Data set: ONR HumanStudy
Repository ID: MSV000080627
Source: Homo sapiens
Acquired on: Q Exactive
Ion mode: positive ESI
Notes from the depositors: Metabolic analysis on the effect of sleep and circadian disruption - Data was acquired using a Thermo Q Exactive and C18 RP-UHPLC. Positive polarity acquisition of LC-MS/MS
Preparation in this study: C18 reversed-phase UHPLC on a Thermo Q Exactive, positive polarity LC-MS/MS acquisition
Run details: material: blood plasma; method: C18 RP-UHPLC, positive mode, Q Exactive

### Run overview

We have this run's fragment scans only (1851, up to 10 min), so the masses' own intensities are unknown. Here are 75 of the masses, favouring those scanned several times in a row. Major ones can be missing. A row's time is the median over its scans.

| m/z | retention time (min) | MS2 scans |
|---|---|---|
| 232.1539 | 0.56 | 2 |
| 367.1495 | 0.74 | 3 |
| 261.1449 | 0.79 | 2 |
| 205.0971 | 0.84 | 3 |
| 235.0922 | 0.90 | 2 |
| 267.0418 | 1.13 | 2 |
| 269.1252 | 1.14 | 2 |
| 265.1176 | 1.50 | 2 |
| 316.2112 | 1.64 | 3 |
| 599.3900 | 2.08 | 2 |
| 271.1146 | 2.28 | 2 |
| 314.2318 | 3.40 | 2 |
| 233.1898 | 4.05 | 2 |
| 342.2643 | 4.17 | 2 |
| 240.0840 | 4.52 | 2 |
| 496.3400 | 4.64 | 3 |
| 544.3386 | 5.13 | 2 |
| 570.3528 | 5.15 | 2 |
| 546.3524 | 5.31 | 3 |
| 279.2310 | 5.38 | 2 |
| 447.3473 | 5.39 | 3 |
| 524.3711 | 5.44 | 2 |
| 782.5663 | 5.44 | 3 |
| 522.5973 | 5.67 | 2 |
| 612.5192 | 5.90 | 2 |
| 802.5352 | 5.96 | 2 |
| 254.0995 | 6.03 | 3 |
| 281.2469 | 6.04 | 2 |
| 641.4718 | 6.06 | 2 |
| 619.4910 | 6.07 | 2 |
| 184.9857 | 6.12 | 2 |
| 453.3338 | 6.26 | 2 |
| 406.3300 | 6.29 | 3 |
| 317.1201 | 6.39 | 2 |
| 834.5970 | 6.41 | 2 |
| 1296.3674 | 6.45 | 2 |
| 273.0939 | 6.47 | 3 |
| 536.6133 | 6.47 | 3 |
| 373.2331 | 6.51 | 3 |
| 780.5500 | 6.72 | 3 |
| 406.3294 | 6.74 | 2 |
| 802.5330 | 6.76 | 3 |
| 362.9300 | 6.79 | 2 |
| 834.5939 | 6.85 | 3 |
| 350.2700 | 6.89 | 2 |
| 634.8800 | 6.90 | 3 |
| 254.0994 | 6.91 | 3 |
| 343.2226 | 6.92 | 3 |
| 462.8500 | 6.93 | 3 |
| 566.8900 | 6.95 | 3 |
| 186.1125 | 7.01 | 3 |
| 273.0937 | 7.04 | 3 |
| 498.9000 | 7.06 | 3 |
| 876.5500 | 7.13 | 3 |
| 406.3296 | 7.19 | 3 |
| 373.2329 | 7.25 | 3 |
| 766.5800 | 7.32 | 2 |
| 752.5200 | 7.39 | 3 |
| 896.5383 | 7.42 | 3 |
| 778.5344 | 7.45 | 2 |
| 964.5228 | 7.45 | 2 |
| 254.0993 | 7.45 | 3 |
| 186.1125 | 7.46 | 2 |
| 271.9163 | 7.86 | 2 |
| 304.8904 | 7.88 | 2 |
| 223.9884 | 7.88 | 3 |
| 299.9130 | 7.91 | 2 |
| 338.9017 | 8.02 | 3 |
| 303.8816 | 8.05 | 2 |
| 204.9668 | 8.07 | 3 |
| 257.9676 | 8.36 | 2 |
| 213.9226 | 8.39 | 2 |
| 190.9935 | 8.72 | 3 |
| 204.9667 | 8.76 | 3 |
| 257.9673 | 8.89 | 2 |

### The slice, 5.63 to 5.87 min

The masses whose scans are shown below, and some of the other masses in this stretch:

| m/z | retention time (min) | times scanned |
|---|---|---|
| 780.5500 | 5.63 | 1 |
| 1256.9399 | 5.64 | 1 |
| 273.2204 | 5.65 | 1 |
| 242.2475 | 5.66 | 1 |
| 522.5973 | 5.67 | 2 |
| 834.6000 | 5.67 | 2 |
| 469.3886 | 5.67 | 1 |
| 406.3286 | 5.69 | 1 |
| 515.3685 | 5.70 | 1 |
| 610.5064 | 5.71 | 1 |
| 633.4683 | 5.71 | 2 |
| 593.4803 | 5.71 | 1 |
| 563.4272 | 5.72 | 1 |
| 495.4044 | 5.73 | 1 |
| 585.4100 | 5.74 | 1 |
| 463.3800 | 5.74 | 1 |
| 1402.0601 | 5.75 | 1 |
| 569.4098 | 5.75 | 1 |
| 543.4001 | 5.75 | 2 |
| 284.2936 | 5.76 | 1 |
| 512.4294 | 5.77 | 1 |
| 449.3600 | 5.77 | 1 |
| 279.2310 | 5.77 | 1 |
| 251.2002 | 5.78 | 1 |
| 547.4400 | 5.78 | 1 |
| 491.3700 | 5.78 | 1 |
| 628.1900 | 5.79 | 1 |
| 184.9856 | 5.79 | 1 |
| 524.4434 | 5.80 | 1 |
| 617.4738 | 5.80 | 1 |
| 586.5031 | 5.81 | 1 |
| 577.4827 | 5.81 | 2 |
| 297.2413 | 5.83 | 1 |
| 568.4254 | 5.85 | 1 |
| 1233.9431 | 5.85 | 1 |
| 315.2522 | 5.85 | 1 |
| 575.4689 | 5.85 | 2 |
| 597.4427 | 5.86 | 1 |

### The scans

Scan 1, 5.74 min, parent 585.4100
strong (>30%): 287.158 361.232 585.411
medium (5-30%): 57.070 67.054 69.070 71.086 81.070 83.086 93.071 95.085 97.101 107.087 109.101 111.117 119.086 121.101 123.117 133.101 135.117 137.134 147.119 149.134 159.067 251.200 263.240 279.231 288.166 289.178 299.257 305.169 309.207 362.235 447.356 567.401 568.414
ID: Tentative formulas, best first: C31H57N2O8+, score 0.81. Top candidate: [M+H]+ of C31H56N2O8. Assuming C31H57N2O8+: peaks explained: 361.232 C17H33N2O6+, 287.158 C13H23N2O5+, 95.085 C7H11+. Neutral losses: H2O to 567.401.

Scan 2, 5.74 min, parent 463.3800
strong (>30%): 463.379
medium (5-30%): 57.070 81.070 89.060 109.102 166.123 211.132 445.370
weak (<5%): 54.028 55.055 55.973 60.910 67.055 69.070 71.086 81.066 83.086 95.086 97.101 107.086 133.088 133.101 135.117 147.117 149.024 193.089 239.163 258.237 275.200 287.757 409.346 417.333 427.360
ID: Likely formula C29H50O4 ([M+H]+, ion C29H51O4+). This scan alone may not settle the call. Confidence 0.71.
Possible structures for C29H50O4 [M+H]+ (probability):
  CC1=C(C)C(=O)C2(CCC(C)(O)CCCC(C)CCCC(C)CCCC(C)C)OC2(C)C1=O 0.08
  Alpha-Tocospiro A, CC(=O)C1(O)C(C)=C(C)C(=O)C12CCC(C)(CCCC(C)CCCC(C)CCCC(C)C)O2 0.06
  CC1=C(CCC(C)(O)CCCC(C)CCCC(C)CCCC(C)C)C(=O)C2(C)OC2(C)C1=O 0.05
  CC(=O)C12OC(C)(CCCC(C)CCCC(C)CCCC(C)C)CCC1(O)C(=O)C(C)=C2C 0.04
  CC1=C(C)C(=O)C2(CCC(C)(CCCC(C)CCCC(C)CCCC(C)C)O2)C(C)(O)C1=O 0.03
  not listed 0.74

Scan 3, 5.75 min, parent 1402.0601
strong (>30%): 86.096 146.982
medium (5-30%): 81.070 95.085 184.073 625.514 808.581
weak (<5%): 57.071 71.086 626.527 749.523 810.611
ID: Fragments with one fitting formula: 95.085 C7H11+, 86.096 C5H12N+, 81.070 C6H9+.

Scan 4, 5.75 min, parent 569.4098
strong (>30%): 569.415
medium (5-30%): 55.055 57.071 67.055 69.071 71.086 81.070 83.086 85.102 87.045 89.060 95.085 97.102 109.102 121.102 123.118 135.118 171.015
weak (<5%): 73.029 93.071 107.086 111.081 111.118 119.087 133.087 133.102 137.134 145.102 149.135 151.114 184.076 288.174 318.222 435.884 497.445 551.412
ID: Fragments with one fitting formula: 97.102 C7H13+, 95.085 C7H11+, 83.086 C6H11+, 81.070 C6H9+, 67.055 C5H7+.

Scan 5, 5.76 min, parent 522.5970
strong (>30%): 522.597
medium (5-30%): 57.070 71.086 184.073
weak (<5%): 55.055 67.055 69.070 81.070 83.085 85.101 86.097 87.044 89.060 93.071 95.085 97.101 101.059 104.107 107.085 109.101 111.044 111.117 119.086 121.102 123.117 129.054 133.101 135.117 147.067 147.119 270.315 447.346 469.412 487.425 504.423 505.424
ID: Fragments with one fitting formula: 104.107 C5H14NO+, 95.085 C7H11+, 85.101 C6H13+, 71.086 C5H11+, 57.070 C4H9+. Possible markers: 104.107 (choline).

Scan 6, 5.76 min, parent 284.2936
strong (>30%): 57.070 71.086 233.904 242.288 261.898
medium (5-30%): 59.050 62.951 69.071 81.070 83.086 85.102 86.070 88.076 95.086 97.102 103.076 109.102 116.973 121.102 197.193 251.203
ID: Fragments with one fitting formula: 88.076 C4H10NO+, 83.086 C6H11+, 71.086 C5H11+, 69.071 C5H9+, 57.070 C4H9+.

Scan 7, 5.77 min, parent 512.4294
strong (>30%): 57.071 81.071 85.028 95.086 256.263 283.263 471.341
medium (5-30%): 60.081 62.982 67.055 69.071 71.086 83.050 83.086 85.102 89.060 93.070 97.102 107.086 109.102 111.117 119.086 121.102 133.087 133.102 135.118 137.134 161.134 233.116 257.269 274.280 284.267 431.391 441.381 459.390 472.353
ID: Assigned product ions: 283.263 C18H35O2+, 256.263 C16H34NO+, 85.028 C4H5O2+, 57.071 C4H9+. Ion formula probably C30H58NO5+. Confidence 0.53.

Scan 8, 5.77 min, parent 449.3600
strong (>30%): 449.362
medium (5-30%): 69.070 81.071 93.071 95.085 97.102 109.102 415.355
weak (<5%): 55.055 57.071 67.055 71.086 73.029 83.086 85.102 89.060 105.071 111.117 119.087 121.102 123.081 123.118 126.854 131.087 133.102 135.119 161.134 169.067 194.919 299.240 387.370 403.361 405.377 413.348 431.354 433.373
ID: Tentative formulas, best first: C28H49O4+, score 0.41. Fragments with one fitting formula: 109.102 C8H13+, 97.102 C7H13+, 95.085 C7H11+, 93.071 C7H9+, 81.071 C6H9+.

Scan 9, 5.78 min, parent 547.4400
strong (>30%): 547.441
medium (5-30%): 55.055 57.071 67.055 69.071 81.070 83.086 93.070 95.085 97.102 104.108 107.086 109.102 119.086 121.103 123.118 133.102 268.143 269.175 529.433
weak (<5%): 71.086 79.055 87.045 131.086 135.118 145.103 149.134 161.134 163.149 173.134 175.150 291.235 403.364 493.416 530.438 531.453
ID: Neutral losses: H2O to 529.433. Fragments with one fitting formula: 95.085 C7H11+, 83.086 C6H11+, 81.070 C6H9+, 69.071 C5H9+, 67.055 C5H7+.

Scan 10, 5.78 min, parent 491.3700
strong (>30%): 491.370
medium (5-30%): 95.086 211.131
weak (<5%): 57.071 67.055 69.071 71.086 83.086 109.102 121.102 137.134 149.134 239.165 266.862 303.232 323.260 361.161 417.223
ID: Ion formula probably C30H51O5+. This scan alone may not settle the call. Confidence 0.73.

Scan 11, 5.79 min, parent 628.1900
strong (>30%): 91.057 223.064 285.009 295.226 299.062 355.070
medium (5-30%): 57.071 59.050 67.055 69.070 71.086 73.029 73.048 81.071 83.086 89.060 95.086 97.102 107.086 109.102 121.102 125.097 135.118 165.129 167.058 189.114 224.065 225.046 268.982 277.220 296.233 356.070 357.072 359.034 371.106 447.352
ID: Reads as siloxane background ion. Confidence 0.95.

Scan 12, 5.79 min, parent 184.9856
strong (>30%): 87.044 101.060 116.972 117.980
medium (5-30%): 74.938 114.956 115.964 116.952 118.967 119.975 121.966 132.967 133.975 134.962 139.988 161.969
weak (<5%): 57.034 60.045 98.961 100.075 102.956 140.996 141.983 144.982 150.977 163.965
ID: Reads as inorganic or metal-containing ion. Confidence 0.80.

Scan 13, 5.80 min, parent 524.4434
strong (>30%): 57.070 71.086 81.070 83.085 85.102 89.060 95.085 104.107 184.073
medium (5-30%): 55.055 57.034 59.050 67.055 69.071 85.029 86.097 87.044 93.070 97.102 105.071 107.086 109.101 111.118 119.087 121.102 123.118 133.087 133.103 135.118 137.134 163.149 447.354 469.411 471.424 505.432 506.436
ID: Fragments with one fitting formula: 104.107 C5H14NO+, 95.085 C7H11+, 81.070 C6H9+, 71.086 C5H11+, 57.070 C4H9+. Possible markers: 104.107 (choline).

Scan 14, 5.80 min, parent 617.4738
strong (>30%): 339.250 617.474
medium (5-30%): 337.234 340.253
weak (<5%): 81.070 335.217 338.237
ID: Fragments: 339.250 C18H36NaO4+, 337.234 C18H34NaO4+. Ion formula probably C36H66NaO6+. Confidence 0.68.

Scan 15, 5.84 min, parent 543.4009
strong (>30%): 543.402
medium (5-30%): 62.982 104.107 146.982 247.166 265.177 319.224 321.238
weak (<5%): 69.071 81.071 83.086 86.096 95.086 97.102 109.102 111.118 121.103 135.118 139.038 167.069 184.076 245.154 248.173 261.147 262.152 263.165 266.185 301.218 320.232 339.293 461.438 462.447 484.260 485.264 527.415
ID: Fragments with one fitting formula: 109.102 C8H13+, 104.107 C5H14NO+, 95.086 C7H11+, 86.096 C5H12N+, 81.071 C6H9+. Possible markers: 104.107 (choline).

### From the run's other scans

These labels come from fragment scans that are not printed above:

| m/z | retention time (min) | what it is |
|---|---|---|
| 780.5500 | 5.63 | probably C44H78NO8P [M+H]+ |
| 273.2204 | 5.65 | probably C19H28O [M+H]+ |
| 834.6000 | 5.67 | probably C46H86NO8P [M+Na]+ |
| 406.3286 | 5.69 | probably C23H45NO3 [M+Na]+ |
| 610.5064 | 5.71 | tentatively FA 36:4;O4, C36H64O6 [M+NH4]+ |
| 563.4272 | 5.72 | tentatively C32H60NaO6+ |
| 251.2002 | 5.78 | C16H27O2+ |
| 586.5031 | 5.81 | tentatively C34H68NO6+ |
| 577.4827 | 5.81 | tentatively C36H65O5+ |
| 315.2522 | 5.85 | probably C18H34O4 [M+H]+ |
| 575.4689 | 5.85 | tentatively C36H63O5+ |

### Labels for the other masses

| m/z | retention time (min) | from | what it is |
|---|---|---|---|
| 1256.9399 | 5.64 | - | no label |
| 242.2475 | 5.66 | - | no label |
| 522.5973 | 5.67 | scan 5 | no label |
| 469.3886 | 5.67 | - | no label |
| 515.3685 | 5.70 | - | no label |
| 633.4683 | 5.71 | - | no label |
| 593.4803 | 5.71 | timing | probably [M+H]+ of the molecule that gives 610.5064 (tentatively FA 36:4;O4) |
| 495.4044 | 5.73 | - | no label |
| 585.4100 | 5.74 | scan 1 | no label |
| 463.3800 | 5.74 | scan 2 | probably C29H50O4 [M+H]+ |
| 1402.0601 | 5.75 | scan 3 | no label |
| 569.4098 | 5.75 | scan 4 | no label |
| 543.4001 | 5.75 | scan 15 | no label |
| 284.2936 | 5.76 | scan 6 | no label |
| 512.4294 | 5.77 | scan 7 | tentatively C30H58NO5+ |
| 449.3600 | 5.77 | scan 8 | no label |
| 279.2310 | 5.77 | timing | probably [M+H-2H2O]+ of the molecule that gives 315.2522 (C18H34O4) |
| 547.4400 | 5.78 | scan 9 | no label |
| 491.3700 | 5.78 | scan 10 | tentatively C30H51O5+ |
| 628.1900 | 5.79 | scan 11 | probably a siloxane background ion |
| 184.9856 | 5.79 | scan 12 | probably an inorganic or metal-containing ion |
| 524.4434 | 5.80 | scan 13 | no label |
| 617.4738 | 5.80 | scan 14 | tentatively C36H66NaO6+ |
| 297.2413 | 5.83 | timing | probably [M+H-H2O]+ of the molecule that gives 315.2522 (C18H34O4) |
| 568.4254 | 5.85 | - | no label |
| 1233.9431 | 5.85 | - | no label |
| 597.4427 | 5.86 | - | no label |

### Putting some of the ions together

- At 5.71 min, 2 masses probably come from one molecule, tentatively FA 36:4;O4 (C36H64O6): 610.5064 [M+NH4]+ and 593.4803 [M+H]+.
- At 5.85 min, 3 masses probably come from one molecule, C18H34O4: 315.2522 [M+H]+, 297.2413 [M+H-H2O]+ and 279.2310 [M+H-2H2O]+.